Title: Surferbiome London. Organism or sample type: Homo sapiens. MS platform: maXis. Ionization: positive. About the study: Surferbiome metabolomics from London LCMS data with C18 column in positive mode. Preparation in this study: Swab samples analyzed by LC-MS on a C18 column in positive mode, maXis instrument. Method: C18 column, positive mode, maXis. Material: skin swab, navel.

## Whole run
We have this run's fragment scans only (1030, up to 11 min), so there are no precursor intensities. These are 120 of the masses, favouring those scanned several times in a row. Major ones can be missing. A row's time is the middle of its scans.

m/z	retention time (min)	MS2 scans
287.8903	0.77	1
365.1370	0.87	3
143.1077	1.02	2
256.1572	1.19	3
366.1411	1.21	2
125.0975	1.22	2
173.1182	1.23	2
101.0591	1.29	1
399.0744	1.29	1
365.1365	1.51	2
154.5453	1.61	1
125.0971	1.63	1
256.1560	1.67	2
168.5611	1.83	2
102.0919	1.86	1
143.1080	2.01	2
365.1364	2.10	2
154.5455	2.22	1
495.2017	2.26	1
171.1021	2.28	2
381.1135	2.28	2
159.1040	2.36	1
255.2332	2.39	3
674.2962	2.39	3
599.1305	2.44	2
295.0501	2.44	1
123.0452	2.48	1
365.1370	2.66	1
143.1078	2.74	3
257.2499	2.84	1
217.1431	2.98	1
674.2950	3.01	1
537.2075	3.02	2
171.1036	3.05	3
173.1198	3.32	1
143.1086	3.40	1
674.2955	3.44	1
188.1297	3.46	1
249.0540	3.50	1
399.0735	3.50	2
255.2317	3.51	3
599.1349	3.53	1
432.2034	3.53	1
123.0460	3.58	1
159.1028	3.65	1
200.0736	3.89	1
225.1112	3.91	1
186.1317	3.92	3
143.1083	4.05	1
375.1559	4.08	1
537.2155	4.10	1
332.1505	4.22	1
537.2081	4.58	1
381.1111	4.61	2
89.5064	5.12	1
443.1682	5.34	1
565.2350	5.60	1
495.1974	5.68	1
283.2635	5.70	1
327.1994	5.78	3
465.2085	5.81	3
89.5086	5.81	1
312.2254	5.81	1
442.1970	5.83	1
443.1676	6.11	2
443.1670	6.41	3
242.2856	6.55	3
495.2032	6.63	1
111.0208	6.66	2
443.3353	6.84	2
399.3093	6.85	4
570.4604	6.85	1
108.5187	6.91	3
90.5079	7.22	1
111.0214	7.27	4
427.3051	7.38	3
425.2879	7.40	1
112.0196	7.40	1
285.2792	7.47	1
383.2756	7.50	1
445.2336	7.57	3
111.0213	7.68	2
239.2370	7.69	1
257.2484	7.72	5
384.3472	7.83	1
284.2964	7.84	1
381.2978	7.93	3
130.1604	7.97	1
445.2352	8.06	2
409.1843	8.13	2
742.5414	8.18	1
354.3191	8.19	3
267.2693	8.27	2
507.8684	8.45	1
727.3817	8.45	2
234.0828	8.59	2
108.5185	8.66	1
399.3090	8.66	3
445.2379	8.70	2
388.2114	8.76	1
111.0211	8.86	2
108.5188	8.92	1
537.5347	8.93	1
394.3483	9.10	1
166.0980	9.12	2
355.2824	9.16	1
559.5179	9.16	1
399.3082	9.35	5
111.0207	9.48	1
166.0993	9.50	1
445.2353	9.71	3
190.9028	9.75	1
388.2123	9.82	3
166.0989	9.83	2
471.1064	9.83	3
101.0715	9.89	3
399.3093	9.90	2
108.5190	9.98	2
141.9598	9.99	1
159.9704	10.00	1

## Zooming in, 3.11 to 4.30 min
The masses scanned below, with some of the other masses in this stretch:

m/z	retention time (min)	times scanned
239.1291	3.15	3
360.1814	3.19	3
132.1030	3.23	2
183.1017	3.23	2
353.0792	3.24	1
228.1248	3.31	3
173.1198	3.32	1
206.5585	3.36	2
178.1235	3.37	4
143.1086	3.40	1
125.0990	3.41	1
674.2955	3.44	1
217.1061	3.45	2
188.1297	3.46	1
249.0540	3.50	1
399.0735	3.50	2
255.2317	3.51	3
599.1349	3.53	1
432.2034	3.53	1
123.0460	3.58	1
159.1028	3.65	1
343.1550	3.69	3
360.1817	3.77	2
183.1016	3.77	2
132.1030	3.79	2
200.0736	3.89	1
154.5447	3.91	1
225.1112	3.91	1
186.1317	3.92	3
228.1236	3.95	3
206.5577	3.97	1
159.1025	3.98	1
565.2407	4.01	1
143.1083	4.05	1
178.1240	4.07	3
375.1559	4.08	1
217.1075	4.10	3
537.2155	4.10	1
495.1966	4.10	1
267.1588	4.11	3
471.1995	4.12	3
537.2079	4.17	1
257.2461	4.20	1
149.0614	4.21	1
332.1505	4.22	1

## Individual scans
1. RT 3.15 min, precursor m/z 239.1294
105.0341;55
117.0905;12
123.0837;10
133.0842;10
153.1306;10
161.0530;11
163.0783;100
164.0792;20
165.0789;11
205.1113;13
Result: The ion is C13H19O4+. This scan alone may not settle the call. Much of the strong signal is not assigned to this ion.

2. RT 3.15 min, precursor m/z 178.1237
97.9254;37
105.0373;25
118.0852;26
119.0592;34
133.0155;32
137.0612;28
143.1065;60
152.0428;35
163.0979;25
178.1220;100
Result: Unassigned.

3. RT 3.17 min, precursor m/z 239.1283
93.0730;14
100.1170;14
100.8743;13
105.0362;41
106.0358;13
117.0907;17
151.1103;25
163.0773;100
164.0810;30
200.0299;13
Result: C13H19O4+; most likely C13H18O4 as [M+H]+. No structure assigned. Much of the strong signal is not assigned to this ion.

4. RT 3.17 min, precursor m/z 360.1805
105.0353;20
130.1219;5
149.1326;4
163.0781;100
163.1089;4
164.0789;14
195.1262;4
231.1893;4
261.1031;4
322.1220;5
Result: Tentative composition C20H26NO5+. This scan alone may not settle the call. Much of the strong signal is not assigned to this ion.

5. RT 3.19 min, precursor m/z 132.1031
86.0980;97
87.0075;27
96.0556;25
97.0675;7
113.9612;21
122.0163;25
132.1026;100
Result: Precursor loses CH2O2 to 86.0980.

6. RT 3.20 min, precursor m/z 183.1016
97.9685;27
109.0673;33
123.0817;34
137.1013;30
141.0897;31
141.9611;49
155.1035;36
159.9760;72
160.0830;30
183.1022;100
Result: The ion is C10H15O3+. Much of the strong signal is not assigned to this ion.

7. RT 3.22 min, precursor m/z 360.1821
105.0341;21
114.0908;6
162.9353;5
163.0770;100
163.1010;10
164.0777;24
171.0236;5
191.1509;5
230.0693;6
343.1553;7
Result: Tentative composition C20H26NO5+. Much of the strong signal is not assigned to this ion.

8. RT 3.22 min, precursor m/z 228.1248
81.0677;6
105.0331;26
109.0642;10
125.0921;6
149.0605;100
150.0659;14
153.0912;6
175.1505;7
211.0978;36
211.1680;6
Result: Tentative composition C11H18NO4+. This scan alone may not settle the call.

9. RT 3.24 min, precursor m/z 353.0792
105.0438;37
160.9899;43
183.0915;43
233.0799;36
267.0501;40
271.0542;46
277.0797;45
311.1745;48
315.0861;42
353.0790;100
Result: Tentative composition C18H18KO5+. This ion alone may not settle the call. Much of the strong signal is not assigned to this ion.

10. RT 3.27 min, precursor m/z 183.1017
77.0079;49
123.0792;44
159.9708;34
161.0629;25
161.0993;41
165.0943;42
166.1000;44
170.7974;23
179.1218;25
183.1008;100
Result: Tentative composition C10H15O3+. Much of the strong signal is not assigned to this ion.

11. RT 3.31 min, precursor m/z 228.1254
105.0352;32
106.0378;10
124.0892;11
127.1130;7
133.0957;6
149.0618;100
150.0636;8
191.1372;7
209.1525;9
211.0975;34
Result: Precursor loses NH3 to 211.0975.

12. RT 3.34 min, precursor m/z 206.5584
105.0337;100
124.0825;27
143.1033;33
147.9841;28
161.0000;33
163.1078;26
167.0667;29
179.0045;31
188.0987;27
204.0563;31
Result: Unassigned.

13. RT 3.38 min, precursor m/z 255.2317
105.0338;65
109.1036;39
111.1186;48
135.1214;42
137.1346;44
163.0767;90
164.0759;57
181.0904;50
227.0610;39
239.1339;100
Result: Tentative composition C16H31O2+. Much of the strong signal is not assigned to this ion.

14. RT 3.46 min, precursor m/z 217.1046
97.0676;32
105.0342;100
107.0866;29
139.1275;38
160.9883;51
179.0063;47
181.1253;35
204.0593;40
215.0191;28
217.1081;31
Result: No annotation.

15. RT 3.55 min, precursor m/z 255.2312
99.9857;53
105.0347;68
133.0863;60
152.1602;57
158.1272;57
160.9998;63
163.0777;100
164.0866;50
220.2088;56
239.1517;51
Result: Unknown.

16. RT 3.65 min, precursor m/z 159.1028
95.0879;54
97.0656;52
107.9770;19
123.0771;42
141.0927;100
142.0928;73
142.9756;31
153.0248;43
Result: Tentative composition C8H15O3+. This spectrum alone may not be enough to confirm it.

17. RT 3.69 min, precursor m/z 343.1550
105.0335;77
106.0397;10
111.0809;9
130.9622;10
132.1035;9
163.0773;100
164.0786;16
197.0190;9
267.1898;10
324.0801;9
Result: The ion is C20H23O5+. Much of the strong signal is not assigned to this ion.

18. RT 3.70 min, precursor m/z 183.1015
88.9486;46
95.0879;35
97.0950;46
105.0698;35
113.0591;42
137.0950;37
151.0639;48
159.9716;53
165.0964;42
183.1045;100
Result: Precursor loses CH2O2 to 137.0950. Fragments with one fitting formula: 105.0698 C8H9+.

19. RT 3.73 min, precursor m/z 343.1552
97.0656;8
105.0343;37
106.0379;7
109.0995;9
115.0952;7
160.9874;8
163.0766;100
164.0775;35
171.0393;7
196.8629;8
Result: The ion is C20H23O5+.

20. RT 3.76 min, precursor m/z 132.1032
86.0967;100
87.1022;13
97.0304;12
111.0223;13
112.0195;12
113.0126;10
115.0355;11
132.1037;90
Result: Precursor loses CH2O2 to 86.0967. Fragments with one fitting formula: 86.0967 C5H12N+. Commonly read as 86.0967 (leucine or isoleucine immonium), though other structures fit.

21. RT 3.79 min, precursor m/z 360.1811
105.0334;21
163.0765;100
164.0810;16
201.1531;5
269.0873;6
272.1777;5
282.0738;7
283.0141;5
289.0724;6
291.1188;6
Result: Tentative composition C20H26NO5+. This scan alone may not settle the call.

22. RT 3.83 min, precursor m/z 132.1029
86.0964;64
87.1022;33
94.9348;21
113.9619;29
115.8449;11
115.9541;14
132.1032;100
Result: Precursor loses CH2O2 to 86.0964. Fragments with one fitting formula: 86.0964 C5H12N+. Commonly read as 86.0964 (leucine or isoleucine immonium), though other structures fit.

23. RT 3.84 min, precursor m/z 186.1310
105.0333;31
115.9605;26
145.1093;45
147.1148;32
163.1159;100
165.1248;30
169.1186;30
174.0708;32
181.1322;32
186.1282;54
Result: Unassigned.

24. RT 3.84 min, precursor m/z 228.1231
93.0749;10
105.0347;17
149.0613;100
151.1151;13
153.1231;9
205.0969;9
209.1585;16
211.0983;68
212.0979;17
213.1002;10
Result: Tentative composition C11H18NO4+. This spectrum alone may not be enough to confirm it. Much of the strong signal is not assigned to this ion.

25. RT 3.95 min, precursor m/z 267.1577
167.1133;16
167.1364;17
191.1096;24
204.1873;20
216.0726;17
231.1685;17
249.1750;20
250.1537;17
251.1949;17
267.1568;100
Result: Tentative composition C15H23O4+. This scan alone may not settle the call. Much of the strong signal is not assigned to this ion.

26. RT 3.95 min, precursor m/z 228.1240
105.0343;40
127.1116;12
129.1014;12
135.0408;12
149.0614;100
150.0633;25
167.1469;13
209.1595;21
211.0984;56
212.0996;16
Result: Tentative composition C11H18NO4+. This scan alone may not settle the call. Much of the strong signal is not assigned to this ion.

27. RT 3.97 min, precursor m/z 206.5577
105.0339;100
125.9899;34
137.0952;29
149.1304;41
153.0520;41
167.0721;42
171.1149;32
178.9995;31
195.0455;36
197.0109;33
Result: Unassigned.

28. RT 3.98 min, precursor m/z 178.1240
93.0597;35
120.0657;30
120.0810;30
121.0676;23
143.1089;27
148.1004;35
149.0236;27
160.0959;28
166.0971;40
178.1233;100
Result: Fragments with one fitting formula: 120.0810 C8H10N+. Commonly read as 120.0810 (phenylalanine immonium), though other structures fit.

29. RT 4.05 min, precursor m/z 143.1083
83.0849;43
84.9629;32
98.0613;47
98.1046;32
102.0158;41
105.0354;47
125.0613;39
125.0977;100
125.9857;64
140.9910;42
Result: Precursor loses H2O to 125.0977.

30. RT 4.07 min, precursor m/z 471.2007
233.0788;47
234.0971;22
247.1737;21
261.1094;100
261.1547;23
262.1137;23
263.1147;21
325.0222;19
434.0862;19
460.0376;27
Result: Tentative composition C24H32NaO8+. This scan alone may not settle the call. Much of the strong signal is not assigned to this ion.

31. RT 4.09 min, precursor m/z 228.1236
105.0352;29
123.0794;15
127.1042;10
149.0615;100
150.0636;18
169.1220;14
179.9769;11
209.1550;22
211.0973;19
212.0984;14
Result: Tentative composition C11H18NO4+. Much of the strong signal is not assigned to this ion.

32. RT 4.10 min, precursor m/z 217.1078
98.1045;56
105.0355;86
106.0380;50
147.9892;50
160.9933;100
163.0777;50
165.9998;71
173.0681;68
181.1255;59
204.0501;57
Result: Not annotated.

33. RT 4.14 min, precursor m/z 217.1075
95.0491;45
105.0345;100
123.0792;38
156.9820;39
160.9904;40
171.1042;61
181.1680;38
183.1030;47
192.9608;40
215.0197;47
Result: Tentative composition C10H17O5+. This spectrum alone may not be enough to confirm it. Much of the strong signal is not assigned to this ion.

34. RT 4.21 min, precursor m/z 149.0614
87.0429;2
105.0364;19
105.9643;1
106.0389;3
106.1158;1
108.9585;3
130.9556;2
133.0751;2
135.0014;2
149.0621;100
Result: Fragments with one fitting formula: 87.0429 C4H7O2+.

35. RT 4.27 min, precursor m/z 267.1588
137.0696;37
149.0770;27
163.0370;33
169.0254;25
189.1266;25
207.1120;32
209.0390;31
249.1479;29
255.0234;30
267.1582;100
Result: The ion is C15H23O4+. This scan alone may not settle the call. Much of the strong signal is not assigned to this ion.

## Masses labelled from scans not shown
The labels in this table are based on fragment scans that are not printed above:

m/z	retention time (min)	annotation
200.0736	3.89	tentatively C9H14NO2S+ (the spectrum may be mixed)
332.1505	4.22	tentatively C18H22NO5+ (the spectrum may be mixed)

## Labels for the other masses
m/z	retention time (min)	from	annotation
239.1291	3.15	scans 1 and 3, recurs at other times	probably C13H18O4 [M+H]+ (the spectrum may be mixed) (perhaps background, or a peak's tail)
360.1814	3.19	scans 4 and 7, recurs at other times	tentatively C20H26NO5+ (the spectrum may be mixed) (perhaps background, or a peak's tail)
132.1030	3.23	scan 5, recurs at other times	unknown (perhaps background, or a peak's tail)
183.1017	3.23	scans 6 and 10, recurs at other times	probably C10H15O3+ (the spectrum may be mixed) (perhaps background, or a peak's tail)
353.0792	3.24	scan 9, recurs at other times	tentatively C18H18KO5+ (the spectrum may be mixed) (perhaps background, or a peak's tail)
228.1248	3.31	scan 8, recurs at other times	tentatively C11H18NO4+ (perhaps background, or a peak's tail)
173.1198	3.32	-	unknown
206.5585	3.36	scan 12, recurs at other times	unknown (perhaps background, or a peak's tail)
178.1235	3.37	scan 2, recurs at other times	unknown (perhaps background, or a peak's tail)
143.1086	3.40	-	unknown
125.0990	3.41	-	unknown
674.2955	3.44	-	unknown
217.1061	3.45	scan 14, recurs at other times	unknown (perhaps background, or a peak's tail)
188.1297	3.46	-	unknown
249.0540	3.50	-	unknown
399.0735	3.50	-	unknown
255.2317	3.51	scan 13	tentatively C16H31O2+ (the spectrum may be mixed)
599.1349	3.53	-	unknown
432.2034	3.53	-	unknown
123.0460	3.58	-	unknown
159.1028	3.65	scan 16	tentatively C8H15O3+
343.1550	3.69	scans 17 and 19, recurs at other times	probably C20H23O5+ (the spectrum may be mixed) (perhaps background, or a peak's tail)
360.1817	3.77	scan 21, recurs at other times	tentatively C20H26NO5+ (perhaps background, or a peak's tail)
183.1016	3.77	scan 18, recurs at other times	unknown (perhaps background, or a peak's tail)
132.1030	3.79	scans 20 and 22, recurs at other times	unknown (perhaps background, or a peak's tail)
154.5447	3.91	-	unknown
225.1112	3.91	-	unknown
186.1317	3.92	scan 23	unknown
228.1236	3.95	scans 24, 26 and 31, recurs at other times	tentatively C11H18NO4+ (the spectrum may be mixed) (perhaps background, or a peak's tail)
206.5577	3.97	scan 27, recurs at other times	unknown (perhaps background, or a peak's tail)
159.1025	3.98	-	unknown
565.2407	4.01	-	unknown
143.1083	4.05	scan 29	unknown
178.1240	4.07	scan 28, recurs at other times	unknown (perhaps background, or a peak's tail)
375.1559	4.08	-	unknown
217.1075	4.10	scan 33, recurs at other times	tentatively C10H17O5+ (the spectrum may be mixed) (perhaps background, or a peak's tail)
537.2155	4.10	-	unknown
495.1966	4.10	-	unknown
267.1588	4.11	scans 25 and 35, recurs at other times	tentatively C15H23O4+ (the spectrum may be mixed) (perhaps background, or a peak's tail)
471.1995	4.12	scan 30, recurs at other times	tentatively C24H32NaO8+ (the spectrum may be mixed) (perhaps background, or a peak's tail)
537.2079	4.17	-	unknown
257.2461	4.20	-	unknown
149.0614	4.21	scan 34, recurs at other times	unknown (perhaps background, or a peak's tail)